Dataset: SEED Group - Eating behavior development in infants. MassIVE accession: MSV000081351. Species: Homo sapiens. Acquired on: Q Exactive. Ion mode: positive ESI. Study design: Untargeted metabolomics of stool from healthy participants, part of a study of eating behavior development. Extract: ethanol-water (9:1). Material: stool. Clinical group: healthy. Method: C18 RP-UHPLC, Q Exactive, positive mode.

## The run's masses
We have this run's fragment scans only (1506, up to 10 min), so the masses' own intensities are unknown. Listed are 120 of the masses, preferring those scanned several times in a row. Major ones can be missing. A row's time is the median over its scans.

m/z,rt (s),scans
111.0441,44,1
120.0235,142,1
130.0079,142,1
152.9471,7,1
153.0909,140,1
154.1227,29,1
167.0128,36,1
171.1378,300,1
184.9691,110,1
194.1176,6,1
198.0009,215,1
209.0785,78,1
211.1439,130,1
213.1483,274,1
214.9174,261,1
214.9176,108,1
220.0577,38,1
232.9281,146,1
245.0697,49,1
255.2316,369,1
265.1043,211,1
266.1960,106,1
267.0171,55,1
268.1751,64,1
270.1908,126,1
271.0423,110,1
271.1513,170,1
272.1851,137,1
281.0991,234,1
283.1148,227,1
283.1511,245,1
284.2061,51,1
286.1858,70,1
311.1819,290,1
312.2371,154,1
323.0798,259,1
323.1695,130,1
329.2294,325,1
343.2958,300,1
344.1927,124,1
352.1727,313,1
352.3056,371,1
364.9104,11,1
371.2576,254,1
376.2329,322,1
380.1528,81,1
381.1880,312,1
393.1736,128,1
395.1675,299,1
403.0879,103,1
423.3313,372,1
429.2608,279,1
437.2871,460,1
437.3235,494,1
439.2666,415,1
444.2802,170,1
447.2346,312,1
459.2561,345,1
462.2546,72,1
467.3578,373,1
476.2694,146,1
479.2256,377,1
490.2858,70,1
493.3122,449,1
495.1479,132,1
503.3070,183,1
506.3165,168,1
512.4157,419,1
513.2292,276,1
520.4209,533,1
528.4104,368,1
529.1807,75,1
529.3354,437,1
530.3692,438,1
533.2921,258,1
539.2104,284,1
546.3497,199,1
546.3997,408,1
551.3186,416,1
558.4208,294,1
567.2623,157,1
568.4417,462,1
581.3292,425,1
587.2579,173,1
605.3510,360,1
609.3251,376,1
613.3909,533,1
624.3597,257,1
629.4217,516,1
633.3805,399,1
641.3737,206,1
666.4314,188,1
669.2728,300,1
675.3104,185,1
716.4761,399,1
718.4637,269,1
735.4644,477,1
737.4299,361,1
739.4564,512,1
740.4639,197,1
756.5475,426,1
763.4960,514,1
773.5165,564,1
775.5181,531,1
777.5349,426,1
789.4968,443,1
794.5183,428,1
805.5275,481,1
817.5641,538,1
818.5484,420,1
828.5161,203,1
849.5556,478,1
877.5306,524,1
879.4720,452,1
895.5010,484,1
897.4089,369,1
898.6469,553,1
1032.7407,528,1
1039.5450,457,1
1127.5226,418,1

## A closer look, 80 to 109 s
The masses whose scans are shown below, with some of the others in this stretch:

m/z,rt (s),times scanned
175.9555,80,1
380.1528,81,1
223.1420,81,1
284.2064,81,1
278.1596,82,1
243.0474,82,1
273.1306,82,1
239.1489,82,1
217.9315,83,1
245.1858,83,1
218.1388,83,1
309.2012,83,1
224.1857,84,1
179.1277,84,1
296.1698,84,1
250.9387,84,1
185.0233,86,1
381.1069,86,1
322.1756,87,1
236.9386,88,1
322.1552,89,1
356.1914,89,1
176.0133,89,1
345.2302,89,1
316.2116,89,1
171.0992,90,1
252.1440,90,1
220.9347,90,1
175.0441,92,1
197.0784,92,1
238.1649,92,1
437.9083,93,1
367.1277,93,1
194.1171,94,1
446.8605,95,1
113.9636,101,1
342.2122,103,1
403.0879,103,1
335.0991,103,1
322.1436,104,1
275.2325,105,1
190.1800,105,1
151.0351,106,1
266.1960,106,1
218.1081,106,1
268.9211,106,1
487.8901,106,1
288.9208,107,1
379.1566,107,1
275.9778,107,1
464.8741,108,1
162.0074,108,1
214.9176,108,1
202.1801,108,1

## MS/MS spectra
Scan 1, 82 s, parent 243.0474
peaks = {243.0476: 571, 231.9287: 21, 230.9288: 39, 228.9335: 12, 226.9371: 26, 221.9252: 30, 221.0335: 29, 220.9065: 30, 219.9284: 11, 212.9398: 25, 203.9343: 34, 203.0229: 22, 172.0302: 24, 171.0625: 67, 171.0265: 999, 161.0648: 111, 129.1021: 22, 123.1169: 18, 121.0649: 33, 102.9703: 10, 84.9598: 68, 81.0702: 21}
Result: Ion formula probably C8H12NaO7+. This ion alone may not settle the call. Estimated probability 0.59.
Fragment ions:
- 171.0265 = C5H8NaO5+
- 171.0625 = C6H12NaO4+
- 243.0476 = C8H12NaO7+ (precursor)

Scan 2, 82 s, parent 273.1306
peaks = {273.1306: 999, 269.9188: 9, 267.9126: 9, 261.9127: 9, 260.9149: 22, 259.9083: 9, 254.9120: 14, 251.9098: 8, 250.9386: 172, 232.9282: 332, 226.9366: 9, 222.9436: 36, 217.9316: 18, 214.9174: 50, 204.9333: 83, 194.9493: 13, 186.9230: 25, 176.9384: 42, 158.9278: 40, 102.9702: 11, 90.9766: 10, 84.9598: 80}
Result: Likely inorganic or metal-containing ion. Estimated probability 0.80.

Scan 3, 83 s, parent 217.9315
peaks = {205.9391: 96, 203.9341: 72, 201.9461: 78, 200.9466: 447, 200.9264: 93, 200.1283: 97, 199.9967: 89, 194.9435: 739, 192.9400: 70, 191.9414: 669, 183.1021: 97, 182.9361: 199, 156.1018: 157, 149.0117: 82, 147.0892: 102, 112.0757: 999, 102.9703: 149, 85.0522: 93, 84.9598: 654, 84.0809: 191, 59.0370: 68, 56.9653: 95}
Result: Likely inorganic or metal-containing ion. Estimated probability 0.80.

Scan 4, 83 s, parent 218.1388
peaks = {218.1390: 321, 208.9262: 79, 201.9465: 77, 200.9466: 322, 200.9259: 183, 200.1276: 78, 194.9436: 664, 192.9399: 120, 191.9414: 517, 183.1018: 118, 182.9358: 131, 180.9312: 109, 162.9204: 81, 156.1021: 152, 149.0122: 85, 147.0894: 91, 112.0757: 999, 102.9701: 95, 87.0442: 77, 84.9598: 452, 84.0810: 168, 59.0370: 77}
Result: Ion formula C10H20NO4+; adduct and structure open.

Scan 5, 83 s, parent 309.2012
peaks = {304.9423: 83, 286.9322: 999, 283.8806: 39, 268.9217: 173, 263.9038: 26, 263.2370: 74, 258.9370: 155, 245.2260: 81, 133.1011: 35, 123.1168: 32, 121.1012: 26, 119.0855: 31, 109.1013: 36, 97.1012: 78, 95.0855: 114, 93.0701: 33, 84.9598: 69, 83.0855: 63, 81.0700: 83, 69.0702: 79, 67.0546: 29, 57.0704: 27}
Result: Fragments with one fitting formula: 97.1012 C7H13+, 95.0855 C7H11+, 83.0855 C6H11+, 81.0700 C6H9+, 69.0702 C5H9+. Formula: undetermined. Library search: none.

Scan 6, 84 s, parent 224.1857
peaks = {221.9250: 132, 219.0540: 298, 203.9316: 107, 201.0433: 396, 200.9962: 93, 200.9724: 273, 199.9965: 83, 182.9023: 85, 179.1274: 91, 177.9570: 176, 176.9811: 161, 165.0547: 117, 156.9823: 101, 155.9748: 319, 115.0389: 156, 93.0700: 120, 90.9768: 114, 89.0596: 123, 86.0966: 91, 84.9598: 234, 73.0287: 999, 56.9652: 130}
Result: Ion formula probably C10H26NO4+. This spectrum alone may not be enough to confirm it.

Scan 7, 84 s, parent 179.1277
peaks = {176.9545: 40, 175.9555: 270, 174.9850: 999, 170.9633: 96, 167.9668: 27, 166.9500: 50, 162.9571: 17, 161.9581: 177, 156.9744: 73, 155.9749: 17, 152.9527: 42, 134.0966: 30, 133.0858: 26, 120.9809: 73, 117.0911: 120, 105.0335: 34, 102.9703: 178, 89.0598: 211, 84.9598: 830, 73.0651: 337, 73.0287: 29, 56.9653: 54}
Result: Ion formula C8H19O4+; adduct and structure open. Much of the strong signal is not assigned to this ion.

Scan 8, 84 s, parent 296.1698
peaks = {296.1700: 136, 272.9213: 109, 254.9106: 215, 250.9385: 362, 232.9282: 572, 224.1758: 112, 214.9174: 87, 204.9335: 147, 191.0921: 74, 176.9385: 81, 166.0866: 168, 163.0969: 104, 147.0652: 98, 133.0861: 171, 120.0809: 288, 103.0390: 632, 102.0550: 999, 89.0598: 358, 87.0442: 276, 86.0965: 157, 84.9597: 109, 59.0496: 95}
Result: C12H26NO7+; most likely C12H25NO7 as [M+H]+. No structure assigned. Estimated probability 0.90.
Possible structures for C12H25NO7 [M+H]+ (probability):
- NC(=O)COCCOCCOCCOCCOCCO (19%)
- NCC(=O)OCCOCCOCCOCCOCCO (in silico) (6%)
- not listed (75%)
Fragment ions:
- 59.0496 = C3H7O+
- 86.0965 = C5H12N+
- 87.0442 = C4H7O2+
- 89.0598 = C4H9O2+
- 102.0550 = C4H8NO2+
- 103.0390 = C4H7O3+
- 120.0809 = C8H10N+
- 147.0652 = C6H11O4+
- 163.0969 = C7H15O4+
- 166.0866 = C9H12NO2+
- 191.0921 = C8H15O5+
- 296.1700 = C12H26NO7+ (precursor)

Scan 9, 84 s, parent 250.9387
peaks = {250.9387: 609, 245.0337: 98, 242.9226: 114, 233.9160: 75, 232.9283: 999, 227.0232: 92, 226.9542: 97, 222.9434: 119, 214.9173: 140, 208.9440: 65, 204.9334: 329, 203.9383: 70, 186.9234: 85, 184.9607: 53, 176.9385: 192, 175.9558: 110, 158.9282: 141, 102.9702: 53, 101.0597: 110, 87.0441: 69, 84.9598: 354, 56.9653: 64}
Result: Likely inorganic or metal-containing ion. Estimated probability 0.80.

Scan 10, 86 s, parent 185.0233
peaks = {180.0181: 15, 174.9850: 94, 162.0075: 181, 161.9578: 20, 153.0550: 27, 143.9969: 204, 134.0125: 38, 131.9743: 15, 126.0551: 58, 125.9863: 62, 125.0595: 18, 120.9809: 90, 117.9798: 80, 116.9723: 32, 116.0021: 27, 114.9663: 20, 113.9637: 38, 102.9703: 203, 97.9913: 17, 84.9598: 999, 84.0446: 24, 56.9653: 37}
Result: Reads as calcium adduct ion (CaC5H9N2O3+). Estimated probability 0.93.

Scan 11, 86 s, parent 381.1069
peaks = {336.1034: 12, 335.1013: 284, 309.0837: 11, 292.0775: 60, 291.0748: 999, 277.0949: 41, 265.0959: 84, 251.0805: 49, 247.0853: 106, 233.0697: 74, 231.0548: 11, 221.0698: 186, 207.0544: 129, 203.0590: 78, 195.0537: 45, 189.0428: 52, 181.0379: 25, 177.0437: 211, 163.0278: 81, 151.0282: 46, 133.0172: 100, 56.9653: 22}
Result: Mass differences fit CH2O2 to 335.1013. Formula candidates: C12H21N4O8S+, score 0.33. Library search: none.

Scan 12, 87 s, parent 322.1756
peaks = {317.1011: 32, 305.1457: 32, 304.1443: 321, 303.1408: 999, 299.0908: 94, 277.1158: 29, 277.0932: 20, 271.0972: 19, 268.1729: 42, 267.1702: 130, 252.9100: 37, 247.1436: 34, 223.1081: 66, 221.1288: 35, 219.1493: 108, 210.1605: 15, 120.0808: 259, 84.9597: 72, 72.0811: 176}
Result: C16H24N3O4+; most likely C16H23N3O4 as [M+H]+. No structure assigned.

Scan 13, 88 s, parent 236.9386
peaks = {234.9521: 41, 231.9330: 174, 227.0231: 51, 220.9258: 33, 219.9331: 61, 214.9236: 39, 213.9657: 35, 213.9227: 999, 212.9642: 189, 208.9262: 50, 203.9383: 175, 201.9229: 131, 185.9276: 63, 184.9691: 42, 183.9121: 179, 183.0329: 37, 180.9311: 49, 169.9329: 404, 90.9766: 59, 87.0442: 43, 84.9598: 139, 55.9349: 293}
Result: Likely inorganic or metal-containing ion. Estimated probability 0.80.

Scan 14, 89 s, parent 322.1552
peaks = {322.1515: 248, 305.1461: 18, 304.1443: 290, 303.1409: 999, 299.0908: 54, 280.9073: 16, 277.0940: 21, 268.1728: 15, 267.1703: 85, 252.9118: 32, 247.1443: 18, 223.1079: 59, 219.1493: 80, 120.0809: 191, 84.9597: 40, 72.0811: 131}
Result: Ion formula probably C19H20N3O2+.

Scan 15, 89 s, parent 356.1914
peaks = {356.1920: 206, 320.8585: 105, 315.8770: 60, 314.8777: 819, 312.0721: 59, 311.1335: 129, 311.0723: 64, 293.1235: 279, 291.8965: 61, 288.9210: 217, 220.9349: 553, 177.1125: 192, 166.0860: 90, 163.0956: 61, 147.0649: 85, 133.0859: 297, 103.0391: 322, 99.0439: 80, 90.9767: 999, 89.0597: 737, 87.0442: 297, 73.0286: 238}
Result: Ion formula probably C14H30NO9+.

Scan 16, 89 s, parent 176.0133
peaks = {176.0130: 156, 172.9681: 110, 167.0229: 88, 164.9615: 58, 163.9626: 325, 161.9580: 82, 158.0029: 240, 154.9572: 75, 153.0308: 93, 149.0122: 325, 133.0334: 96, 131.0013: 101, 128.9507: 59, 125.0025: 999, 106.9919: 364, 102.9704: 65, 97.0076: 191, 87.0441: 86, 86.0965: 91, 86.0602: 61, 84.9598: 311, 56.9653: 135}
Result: Reads as calcium adduct ion (CaC6H6N3O+). Estimated probability 0.83.

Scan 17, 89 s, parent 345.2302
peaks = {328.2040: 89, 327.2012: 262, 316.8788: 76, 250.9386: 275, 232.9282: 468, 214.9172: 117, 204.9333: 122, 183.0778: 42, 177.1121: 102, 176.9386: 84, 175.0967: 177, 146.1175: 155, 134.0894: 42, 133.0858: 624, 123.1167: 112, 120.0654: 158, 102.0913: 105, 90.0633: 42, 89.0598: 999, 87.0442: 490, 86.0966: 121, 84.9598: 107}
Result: [M+NH4]+ of C14H30O8, probably heptaethylene glycol, OCCOCCOCCOCCOCCOCCOCCO. What was isolated is the M+1 isotope of that ion. Estimated probability 0.77.

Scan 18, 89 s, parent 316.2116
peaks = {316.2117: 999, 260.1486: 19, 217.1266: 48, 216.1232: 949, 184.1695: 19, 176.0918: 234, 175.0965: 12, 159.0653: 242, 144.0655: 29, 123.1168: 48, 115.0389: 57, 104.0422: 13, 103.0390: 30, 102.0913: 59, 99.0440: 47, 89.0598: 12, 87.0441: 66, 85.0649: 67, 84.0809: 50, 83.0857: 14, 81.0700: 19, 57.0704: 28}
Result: Tentatively COC(=O)CCC(=O)OCCN1C(C)(C)CC(O)CC1(C)C (C16H29NO5, [M+H]+). Estimated probability 0.65.
Possible structures for C16H29NO5 [M+H]+ (probability):
- COC(=O)CCC(=O)OCCN1C(C)(C)CC(O)CC1(C)C (65%)
- C=C(CC(=O)OC)OOCCN1C(C)(C)CC(O)CC1(C)C (6%)
- COC(=O)CCC(=O)OCCN1C(C)(C)CCC(O)C1(C)C (3%)
- not listed (26%)
Fragment ions:
- 84.0809 = C5H10N+
- 85.0649 = C5H9O+
- 87.0441 = C4H7O2+
- 99.0440 = C5H7O2+
- 102.0913 = C5H12NO+
- 115.0389 = C5H7O3+
- 123.1168 = C9H15+
- 159.0653 = C7H11O4+
- 176.0918 = C7H14NO4+
- 216.1232 = C10H18NO4+
- 316.2117 = C16H30NO5+ (precursor)

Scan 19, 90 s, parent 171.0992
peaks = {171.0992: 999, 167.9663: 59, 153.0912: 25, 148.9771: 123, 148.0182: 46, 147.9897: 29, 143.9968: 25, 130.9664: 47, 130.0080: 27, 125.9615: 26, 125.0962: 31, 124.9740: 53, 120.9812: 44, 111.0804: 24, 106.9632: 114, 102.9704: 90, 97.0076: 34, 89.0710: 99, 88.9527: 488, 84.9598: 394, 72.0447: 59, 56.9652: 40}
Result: Formula: undetermined. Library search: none.

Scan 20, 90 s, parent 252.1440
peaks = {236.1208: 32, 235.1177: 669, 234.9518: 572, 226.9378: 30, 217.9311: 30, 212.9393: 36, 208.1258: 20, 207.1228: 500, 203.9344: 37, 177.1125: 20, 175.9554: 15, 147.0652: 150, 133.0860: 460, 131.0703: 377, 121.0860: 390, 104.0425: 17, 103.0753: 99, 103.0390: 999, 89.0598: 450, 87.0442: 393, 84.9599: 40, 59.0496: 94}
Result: C10H22NO6+; most likely C10H18O6 as [M+NH4]+. No structure assigned. Estimated probability 0.88.
Possible structures for C10H18O6 [M+NH4]+ (probability):
- O=C1COCCOCCOCCOCCO1 (in silico) (20%)
- not listed (80%)
Fragment ions:
- 59.0496 = C3H7O+
- 87.0442 = C4H7O2+
- 89.0598 = C4H9O2+
- 103.0390 = C4H7O3+
- 103.0753 = C5H11O2+
- 121.0860 = C5H13O3+
- 131.0703 = C6H11O3+
- 147.0652 = C6H11O4+
- 207.1228 = C9H19O5+
- 235.1177 = C10H19O6+

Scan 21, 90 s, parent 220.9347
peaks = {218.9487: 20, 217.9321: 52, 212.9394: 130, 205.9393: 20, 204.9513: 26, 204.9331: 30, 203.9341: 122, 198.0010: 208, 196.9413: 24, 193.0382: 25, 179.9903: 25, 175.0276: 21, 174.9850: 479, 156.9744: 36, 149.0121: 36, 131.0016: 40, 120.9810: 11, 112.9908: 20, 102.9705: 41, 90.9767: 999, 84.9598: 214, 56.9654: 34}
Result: Likely inorganic or metal-containing ion. Estimated probability 0.80.

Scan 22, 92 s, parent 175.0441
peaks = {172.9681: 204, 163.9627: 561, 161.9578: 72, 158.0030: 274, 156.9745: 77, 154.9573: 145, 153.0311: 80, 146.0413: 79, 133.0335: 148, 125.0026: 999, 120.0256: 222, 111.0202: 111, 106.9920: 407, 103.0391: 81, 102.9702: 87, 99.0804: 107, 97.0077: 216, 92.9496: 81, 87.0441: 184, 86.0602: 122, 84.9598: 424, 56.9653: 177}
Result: Mass differences fit C2H2O to 133.0335. Fragments with one fitting formula: 103.0391 C4H7O3+, 99.0804 C6H11O+, 87.0441 C4H7O2+. Formula: undetermined. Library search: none.

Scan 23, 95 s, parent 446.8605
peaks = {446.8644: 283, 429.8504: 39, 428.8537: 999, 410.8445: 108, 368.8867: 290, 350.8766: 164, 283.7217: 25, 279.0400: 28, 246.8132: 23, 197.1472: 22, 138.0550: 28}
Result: Likely inorganic or metal-containing ion. Estimated probability 0.80.

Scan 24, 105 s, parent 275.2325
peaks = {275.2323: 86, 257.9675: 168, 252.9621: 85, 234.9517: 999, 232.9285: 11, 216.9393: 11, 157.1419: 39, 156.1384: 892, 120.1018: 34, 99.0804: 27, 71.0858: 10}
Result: C14H31N2O3+; most likely C14H31N2O3 as [M]+. No structure assigned. Much of the strong signal is not assigned to this ion.

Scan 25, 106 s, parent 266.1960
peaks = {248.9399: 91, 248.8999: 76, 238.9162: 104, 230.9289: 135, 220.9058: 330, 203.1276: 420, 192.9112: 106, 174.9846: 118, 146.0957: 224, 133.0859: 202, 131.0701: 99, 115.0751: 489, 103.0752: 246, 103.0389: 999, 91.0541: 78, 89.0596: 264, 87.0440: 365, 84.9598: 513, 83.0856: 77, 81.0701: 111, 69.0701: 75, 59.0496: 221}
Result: Ion formula probably C12H28NO5+. Estimated probability 0.62.
Fragment ions:
- 59.0496 = C3H7O+
- 69.0701 = C5H9+
- 81.0701 = C6H9+
- 83.0856 = C6H11+
- 87.0440 = C4H7O2+
- 89.0596 = C4H9O2+
- 91.0541 = C7H7+
- 103.0389 = C4H7O3+
- 103.0752 = C5H11O2+
- 115.0751 = C6H11O2+
- 131.0701 = C6H11O3+
- 146.0957 = C10H12N+
- 203.1276 = C10H19O4+

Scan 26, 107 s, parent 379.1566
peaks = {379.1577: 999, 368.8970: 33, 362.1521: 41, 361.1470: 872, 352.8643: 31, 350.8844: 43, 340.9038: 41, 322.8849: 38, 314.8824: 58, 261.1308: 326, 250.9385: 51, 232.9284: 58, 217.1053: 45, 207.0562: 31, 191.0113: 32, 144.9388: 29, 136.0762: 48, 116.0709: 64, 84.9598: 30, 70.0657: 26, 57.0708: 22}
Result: Mass differences fit H2O to 361.1470. Fragments with one fitting formula: 136.0762 C8H10NO+, 116.0709 C5H10NO2+. Formula: undetermined. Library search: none.

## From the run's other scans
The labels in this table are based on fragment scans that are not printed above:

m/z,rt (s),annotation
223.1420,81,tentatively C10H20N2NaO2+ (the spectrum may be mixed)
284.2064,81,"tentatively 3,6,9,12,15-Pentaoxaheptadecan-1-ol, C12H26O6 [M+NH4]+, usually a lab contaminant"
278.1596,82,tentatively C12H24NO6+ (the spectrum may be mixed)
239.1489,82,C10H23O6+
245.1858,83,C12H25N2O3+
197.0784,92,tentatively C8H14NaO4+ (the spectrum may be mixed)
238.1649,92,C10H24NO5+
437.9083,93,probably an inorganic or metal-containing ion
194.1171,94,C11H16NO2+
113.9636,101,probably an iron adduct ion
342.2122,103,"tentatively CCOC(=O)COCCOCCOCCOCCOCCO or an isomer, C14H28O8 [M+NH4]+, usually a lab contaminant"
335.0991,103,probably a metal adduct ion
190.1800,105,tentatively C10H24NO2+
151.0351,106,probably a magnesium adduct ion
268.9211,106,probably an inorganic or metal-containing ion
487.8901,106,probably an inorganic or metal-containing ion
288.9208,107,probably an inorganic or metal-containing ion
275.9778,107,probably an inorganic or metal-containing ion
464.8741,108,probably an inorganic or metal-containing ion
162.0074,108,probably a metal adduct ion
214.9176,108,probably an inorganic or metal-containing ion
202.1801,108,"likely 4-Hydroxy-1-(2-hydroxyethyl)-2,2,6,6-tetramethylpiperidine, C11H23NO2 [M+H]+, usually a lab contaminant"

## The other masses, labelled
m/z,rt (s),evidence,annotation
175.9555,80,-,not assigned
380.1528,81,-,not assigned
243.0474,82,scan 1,tentatively C8H12NaO7+
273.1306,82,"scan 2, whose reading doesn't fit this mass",not assigned
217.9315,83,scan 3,probably an inorganic or metal-containing ion
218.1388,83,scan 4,probably C10H20NO4+
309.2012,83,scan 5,not assigned
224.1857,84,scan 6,tentatively C10H26NO4+
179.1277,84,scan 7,probably C8H19O4+ (the spectrum may be mixed)
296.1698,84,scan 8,probably C12H25NO7 [M+H]+
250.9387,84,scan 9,probably an inorganic or metal-containing ion
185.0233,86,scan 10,probably a calcium adduct ion
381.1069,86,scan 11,not assigned
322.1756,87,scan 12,probably C16H23N3O4 [M+H]+
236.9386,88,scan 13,probably an inorganic or metal-containing ion
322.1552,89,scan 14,tentatively C19H20N3O2+
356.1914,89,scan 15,tentatively C14H30NO9+
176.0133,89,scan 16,probably a calcium adduct ion
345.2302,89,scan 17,perhaps an isotope peak of C14H34NO8+
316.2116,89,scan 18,"tentatively COC(=O)CCC(=O)OCCN1C(C)(C)CC(O)CC1(C)C, C16H29NO5 [M+H]+, usually a lab contaminant"
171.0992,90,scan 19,not assigned
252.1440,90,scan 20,probably C10H18O6 [M+NH4]+
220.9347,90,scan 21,probably an inorganic or metal-containing ion
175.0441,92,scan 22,not assigned
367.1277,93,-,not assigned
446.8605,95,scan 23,probably an inorganic or metal-containing ion
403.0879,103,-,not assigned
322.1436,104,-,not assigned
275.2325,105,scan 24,probably C14H31N2O3 [M]+ (the spectrum may be mixed)
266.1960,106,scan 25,tentatively C12H28NO5+
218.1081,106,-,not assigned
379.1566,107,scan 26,not assigned